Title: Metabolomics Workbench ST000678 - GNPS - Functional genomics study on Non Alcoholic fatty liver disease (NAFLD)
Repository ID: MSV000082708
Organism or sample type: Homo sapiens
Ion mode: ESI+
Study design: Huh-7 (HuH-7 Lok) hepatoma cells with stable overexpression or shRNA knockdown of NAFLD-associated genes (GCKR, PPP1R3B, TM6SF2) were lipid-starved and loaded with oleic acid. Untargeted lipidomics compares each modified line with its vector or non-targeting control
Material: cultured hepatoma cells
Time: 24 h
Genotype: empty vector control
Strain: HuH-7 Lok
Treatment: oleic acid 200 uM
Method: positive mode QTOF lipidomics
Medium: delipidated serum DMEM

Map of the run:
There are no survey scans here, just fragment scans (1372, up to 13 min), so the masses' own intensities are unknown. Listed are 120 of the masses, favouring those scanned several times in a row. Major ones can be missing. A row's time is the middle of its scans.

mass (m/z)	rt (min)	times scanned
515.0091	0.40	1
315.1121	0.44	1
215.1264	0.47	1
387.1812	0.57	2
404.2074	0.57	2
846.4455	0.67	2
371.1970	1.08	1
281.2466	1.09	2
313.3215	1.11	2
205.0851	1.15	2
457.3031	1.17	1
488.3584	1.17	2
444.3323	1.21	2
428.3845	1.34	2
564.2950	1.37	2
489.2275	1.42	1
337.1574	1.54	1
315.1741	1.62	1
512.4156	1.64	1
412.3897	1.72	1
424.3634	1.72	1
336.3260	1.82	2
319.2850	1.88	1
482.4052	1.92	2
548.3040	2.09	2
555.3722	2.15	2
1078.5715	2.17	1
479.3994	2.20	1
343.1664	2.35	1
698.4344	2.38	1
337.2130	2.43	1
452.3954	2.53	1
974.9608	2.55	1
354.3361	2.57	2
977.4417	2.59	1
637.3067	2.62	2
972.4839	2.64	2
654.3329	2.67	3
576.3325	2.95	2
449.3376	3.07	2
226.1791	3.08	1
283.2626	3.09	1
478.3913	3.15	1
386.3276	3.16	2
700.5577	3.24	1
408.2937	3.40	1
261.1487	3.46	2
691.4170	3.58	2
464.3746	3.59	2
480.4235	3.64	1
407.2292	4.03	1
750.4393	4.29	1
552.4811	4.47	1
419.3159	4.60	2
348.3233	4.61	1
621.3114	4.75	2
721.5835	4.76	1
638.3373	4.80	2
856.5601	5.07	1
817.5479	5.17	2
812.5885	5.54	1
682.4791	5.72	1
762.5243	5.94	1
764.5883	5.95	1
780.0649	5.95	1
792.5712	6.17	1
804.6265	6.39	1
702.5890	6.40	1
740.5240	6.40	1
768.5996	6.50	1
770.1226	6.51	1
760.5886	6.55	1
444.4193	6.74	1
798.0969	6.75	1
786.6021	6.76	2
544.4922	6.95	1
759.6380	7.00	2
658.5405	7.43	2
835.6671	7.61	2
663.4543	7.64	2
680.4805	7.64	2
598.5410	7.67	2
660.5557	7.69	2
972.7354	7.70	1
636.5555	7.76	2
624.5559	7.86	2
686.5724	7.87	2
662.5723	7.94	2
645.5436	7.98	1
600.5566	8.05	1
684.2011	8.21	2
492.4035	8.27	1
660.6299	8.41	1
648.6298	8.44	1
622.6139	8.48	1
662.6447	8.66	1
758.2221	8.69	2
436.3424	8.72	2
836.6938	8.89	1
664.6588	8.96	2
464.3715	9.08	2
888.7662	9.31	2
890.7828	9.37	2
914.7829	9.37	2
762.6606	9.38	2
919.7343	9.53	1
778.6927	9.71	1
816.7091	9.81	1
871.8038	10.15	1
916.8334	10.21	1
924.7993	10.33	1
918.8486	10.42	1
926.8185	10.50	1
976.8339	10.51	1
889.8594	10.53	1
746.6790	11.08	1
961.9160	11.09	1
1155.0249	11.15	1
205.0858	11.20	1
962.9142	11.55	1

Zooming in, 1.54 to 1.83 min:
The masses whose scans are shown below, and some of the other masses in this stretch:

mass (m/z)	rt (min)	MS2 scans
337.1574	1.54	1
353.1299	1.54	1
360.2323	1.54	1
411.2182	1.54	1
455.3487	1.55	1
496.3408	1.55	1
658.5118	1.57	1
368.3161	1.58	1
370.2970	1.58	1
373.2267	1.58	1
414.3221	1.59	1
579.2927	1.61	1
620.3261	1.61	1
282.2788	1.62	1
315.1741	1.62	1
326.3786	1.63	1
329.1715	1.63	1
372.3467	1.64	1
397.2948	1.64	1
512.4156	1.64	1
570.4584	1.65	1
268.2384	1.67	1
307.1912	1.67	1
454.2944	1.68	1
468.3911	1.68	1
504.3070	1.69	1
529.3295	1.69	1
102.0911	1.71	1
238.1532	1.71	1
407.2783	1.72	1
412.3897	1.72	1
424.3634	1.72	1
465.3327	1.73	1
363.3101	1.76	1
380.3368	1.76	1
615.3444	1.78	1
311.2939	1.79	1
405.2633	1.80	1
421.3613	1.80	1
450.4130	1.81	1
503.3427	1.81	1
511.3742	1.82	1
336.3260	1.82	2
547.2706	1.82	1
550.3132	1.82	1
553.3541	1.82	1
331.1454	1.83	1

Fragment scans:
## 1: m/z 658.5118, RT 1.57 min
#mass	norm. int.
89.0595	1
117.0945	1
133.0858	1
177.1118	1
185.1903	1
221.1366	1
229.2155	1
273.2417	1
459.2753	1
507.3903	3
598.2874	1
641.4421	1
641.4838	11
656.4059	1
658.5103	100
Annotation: Losses from the precursor: NH3 to 641.4838. Small ions: 89.0595 C4H9O2+.

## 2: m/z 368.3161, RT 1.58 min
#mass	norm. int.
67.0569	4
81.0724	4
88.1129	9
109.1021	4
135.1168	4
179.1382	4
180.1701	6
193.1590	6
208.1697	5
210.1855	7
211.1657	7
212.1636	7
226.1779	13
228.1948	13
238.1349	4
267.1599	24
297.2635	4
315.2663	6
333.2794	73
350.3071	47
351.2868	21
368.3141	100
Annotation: Likely formula C22H41NO3 ([M+H]+, ion C22H42NO3+). Confidence 0.88.
Peaks:
368.3141 C22H42NO3+ (precursor)
351.2868 C22H39O3+ (loss of NH3)
350.3071 C22H40NO2+ (loss of H2O)
333.2794 C22H37O2+ (loss of H2O + NH3)
315.2663 C22H35O+ (loss of 2 H2O + NH3)
228.1948 C13H26NO2+ (loss of C9H16O)
212.1636 C12H22NO2+ (loss of C10H20O)
210.1855 C13H24NO+ (loss of C9H18O2)
208.1697 C13H22NO+ (loss of C9H20O2)
193.1590 C13H21O+ (loss of C9H21NO2)
135.1168 C10H15+
109.1021 C8H13+
88.1129 C5H14N+

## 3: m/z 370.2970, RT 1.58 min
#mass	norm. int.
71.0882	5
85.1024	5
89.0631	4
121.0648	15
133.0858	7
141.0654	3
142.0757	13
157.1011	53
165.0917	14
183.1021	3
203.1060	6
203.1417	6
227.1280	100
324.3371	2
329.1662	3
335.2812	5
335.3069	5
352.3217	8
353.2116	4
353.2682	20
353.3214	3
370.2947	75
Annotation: Likely formula C21H36O4 ([M+NH4]+, ion C21H40NO4+). Confidence 0.98.
Structure candidates for C21H36O4 [M+NH4]+, most likely first:
CCCCCCC(C)(C)c1ccc(OCCOCCOCCO)cc1: 0.38
something else: 0.62
Peaks:
370.2947 C21H40NO4+ (precursor)
353.2682 C21H37O4+ (loss of NH3)
227.1280 C12H19O4+ (loss of C9H21N)
203.1417 C14H19O+
203.1060 C13H15O2+
165.0917 C10H13O2+
157.1011 C12H13+
121.0648 C8H9O+

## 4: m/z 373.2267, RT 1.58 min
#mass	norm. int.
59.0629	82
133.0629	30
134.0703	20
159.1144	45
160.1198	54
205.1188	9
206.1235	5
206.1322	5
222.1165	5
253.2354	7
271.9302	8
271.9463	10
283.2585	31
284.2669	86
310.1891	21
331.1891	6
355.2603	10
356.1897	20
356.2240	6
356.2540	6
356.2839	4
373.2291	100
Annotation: Best ion formula, uncertain: C25H29N2O+. This ion alone may not settle the call. Some main peaks are unassigned, so the spectrum may be mixed.

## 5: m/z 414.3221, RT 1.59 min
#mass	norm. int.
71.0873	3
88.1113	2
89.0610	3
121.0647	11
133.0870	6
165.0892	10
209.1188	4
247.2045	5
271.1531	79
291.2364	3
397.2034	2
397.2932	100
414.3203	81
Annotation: Likely formula C23H40O5 ([M+NH4]+, ion C23H44NO5+). Confidence 0.93.
Peaks:
414.3203 C23H44NO5+ (precursor)
397.2932 C23H41O5+ (loss of NH3)
271.1531 C14H23O5+ (loss of C9H21N)
121.0647 C8H9O+

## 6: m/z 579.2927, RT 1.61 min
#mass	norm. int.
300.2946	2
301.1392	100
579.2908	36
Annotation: Best ion formula, uncertain: C32H44NaO8+. Confidence 0.69.
Peaks:
579.2908 C32H44NaO8+ (precursor)
301.1392 C16H22NaO4+

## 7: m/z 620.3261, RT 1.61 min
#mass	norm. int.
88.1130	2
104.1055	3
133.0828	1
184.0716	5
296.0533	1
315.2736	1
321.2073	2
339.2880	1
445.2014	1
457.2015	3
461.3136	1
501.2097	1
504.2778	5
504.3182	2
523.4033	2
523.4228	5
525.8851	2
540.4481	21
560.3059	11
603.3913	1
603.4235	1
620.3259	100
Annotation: Losses from the precursor: C2H4O2 to 560.3059. Small ions: 88.1130 C5H14N+.

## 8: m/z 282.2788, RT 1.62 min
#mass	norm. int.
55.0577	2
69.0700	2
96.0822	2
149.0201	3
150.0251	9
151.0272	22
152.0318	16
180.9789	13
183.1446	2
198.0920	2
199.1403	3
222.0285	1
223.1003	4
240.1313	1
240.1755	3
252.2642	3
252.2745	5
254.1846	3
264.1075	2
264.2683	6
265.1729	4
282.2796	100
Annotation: Best ion formula, uncertain: C18H36NO+.

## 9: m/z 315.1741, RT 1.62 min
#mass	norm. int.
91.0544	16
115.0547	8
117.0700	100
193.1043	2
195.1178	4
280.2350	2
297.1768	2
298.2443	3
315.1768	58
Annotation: Tentative formulas, best first: C23H23O+, score 0.82; C15H27N2O3S+, score 0.18. If C23H23O+: assigned product ions: 117.0700 C9H9+, 115.0547 C9H7+, 91.0544 C7H7+.

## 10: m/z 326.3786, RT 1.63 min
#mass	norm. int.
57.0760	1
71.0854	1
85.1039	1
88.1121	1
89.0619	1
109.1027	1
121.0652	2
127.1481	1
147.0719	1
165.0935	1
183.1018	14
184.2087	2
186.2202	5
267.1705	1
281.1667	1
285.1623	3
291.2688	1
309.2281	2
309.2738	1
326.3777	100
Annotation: Best ion formula, uncertain: C22H48N+.

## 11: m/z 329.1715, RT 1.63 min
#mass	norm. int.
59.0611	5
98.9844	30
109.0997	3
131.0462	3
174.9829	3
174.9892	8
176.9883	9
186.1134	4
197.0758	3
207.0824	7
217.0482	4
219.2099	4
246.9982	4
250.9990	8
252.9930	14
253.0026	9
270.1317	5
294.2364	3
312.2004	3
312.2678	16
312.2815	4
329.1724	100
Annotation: The ion is C18H26NaO4+. This ion alone may not settle the call.

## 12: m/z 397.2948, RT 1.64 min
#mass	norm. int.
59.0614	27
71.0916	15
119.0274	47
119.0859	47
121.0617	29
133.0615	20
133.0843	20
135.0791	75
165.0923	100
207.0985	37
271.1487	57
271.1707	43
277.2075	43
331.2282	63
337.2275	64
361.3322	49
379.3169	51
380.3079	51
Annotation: Appears at about the same time as scan 5, and the two masses fit one molecule, C23H40O5, as [M+NH4]+ there and [M+H]+ here. The ion is then C23H41O5+.

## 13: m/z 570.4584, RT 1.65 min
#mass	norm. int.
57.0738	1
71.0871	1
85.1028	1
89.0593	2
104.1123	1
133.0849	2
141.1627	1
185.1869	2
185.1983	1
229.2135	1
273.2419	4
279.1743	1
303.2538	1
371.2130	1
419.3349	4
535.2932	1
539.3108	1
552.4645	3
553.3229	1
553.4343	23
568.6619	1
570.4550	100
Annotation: Best ion formula, uncertain: C29H64NO9+. This spectrum alone may not be enough to confirm it.

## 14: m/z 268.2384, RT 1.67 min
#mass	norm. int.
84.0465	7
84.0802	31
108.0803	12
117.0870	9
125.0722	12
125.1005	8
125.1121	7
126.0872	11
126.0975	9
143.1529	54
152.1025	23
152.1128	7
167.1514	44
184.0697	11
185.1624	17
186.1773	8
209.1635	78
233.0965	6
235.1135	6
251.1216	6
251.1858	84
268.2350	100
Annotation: Losses from the precursor: C3H9N to 209.1635. Small ions: 108.0803 C7H10N+, 84.0802 C5H10N+. Possible markers: 84.0802 (lysine or pipecolate immonium).

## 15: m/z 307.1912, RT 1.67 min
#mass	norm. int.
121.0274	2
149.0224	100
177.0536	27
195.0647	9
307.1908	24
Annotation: [M+H]+ of C18H26O4; a weak lead is 2-O-(3-methylbutyl) 1-O-pentyl benzene-1,2-dicarboxylate, CCCCCOC(=O)c1ccccc1C(=O)OCCC(C)C or something close to it. Confidence 0.51. Likely class: Benzene and substituted derivatives.
Peaks:
307.1908 C18H27O4+ (precursor)
195.0647 C10H11O4+ (loss of C8H16)
177.0536 C10H9O3+ (loss of C8H18O)
149.0224 C8H5O3+ (loss of C10H22O)

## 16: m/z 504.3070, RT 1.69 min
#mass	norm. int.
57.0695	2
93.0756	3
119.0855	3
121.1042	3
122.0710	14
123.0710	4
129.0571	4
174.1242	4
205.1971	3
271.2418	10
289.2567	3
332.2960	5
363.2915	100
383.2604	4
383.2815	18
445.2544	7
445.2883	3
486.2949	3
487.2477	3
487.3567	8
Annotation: LPE 20:3, C25H46NO7P, [M+H]+; lysophosphatidylethanolamine by its class-specific fragments.
Peaks:
332.2960 C22H38NO+ (loss of C3H9O6P)
271.2418 C20H31+

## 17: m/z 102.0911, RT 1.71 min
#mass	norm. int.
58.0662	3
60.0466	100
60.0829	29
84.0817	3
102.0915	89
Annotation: Best ion formula, uncertain: C5H12NO+.

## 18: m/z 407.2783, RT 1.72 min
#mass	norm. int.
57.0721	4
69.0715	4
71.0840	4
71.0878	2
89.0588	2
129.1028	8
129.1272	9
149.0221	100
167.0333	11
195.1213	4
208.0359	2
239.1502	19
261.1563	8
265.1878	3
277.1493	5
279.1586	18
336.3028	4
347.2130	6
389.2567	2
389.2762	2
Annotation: Likely formula C24H38O5 ([M+H]+, ion C24H39O5+). Confidence 0.92. Likely class: Benzene and substituted derivatives. A better scan would help confirm this.
Peaks:
279.1586 C16H23O4+ (loss of C8H16O)
167.0333 C8H7O4+
149.0221 C8H5O3+
129.1272 C8H17O+

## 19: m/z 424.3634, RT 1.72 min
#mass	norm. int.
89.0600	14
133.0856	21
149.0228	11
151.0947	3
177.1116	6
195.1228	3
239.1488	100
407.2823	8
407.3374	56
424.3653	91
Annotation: [M+NH4]+ of C22H46O6; probably Laureth-5, CCCCCCCCCCCCOCCOCCOCCOCCOCCO or a near isomer. Confidence 0.78. Likely class: Organooxygen compounds.
Peaks:
424.3653 C22H50NO6+ (precursor)
407.3374 C22H47O6+ (loss of NH3)
239.1488 C10H23O6+ (loss of C12H27N)

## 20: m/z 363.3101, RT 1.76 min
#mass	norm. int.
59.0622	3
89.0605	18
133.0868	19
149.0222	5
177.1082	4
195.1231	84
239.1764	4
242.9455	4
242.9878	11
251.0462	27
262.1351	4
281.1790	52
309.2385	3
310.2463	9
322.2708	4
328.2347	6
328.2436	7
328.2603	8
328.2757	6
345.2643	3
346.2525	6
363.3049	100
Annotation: Small ions: 133.0868 C6H13O3+, 89.0605 C4H9O2+. Possible markers: 133.0868 (polyethylene glycol unit), 89.0605 (polyethylene glycol unit).

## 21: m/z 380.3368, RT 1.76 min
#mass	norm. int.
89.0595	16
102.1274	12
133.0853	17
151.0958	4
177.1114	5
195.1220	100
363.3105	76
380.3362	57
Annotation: [M+NH4]+ of C20H42O5; probably 3,6,9,12-Tetraoxatetracosan-1-ol, CCCCCCCCCCCCOCCOCCOCCOCCO or a near isomer. Confidence 0.79. Likely class: Organooxygen compounds.
Peaks:
380.3362 C20H46NO5+ (precursor)
363.3105 C20H43O5+ (loss of NH3)
195.1220 C8H19O5+ (loss of C12H27N)

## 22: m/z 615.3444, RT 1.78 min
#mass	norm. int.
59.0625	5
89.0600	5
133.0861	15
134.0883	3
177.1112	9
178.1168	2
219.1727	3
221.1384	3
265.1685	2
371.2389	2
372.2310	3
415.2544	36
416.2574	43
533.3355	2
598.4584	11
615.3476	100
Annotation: Small ions: 133.0861 C6H13O3+, 89.0600 C4H9O2+. Possible markers: 133.0861 (polyethylene glycol unit).

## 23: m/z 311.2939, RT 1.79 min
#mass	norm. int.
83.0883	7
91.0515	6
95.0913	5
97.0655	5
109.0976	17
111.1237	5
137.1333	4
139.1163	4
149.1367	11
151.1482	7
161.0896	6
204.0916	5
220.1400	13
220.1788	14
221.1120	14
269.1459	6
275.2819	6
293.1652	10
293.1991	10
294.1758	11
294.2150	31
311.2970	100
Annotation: Small ions: 151.1482 C11H19+, 137.1333 C10H17+, 97.0655 C6H9O+.

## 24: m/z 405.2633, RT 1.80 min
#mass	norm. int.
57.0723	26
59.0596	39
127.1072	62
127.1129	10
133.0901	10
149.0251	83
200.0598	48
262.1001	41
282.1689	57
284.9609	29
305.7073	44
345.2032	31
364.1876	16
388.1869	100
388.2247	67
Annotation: Best ion formula, uncertain: C24H37O5+. A better scan would help confirm this.

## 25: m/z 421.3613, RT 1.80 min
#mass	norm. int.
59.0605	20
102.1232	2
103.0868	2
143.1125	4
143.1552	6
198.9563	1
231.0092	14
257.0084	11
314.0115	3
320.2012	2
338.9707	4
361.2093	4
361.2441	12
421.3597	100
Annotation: Small ions: 103.0868 C4H11N2O+, 59.0605 C2H7N2+.

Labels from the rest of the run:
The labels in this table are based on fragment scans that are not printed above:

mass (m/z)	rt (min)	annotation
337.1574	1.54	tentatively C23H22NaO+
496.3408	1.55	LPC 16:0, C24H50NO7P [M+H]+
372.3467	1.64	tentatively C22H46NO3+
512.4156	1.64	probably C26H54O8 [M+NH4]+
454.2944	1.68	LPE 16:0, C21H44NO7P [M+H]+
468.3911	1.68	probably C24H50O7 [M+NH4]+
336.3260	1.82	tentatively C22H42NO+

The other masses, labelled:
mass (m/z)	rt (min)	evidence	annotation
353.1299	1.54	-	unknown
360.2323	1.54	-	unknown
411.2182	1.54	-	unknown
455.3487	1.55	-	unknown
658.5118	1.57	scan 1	unknown
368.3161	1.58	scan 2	probably C22H41NO3 [M+H]+
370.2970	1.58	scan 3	probably C21H36O4 [M+NH4]+
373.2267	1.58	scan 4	tentatively C25H29N2O+ (the spectrum may be mixed)
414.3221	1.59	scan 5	probably C23H40O5 [M+NH4]+
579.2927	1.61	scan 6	tentatively C32H44NaO8+
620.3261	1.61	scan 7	unknown
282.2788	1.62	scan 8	tentatively C18H36NO+
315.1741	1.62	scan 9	unknown
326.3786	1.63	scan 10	tentatively C22H48N+
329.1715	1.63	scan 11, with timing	probably [M+Na]+ of the molecule that gives 307.1912 (C18H26O4), usually a lab contaminant
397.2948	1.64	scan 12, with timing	probably [M+H]+ of the molecule that gives 414.3221 (C23H40O5)
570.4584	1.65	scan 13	tentatively C29H64NO9+, in a PEG-type series, so probably a contaminant
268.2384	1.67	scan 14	unknown
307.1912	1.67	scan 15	tentatively 2-O-(3-methylbutyl) 1-O-pentyl benzene-1,2-dicarboxylate or an isomer, C18H26O4 [M+H]+, usually a lab contaminant
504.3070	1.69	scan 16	LPE 20:3, C25H46NO7P [M+H]+
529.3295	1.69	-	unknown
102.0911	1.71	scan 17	tentatively C5H12NO+
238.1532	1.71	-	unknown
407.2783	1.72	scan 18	probably C24H38O5 [M+H]+
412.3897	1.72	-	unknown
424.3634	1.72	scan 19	likely Laureth-5 or an isomer, C22H46O6 [M+NH4]+, usually a lab contaminant
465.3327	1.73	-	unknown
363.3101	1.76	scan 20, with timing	probably [M+H]+ of the molecule that gives 380.3368 (likely 3,6,9,12-Tetraoxatetracosan-1-ol or an isomer), usually a lab contaminant
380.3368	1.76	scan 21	likely 3,6,9,12-Tetraoxatetracosan-1-ol or an isomer, C20H42O5 [M+NH4]+, usually a lab contaminant
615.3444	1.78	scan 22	unknown
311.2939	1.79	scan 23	unknown
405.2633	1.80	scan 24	tentatively C24H37O5+
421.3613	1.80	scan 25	unknown
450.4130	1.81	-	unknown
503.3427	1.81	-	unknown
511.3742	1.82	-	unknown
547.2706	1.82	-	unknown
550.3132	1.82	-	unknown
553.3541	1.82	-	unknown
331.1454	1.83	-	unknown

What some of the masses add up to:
- At 1.59 min, 2 masses probably come from one molecule, C23H40O5: 414.3221 [M+NH4]+ and 397.2948 [M+H]+.
- At 1.67 min, 2 masses probably come from one molecule, tentatively 2-O-(3-methylbutyl) 1-O-pentyl benzene-1,2-dicarboxylate or an isomer (C18H26O4), usually a lab contaminant: 307.1912 [M+H]+ and 329.1715 [M+Na]+.
- At 1.76 min, 2 masses probably come from one molecule, likely 3,6,9,12-Tetraoxatetracosan-1-ol or an isomer (C20H42O5), usually a lab contaminant: 380.3368 [M+NH4]+ and 363.3101 [M+H]+.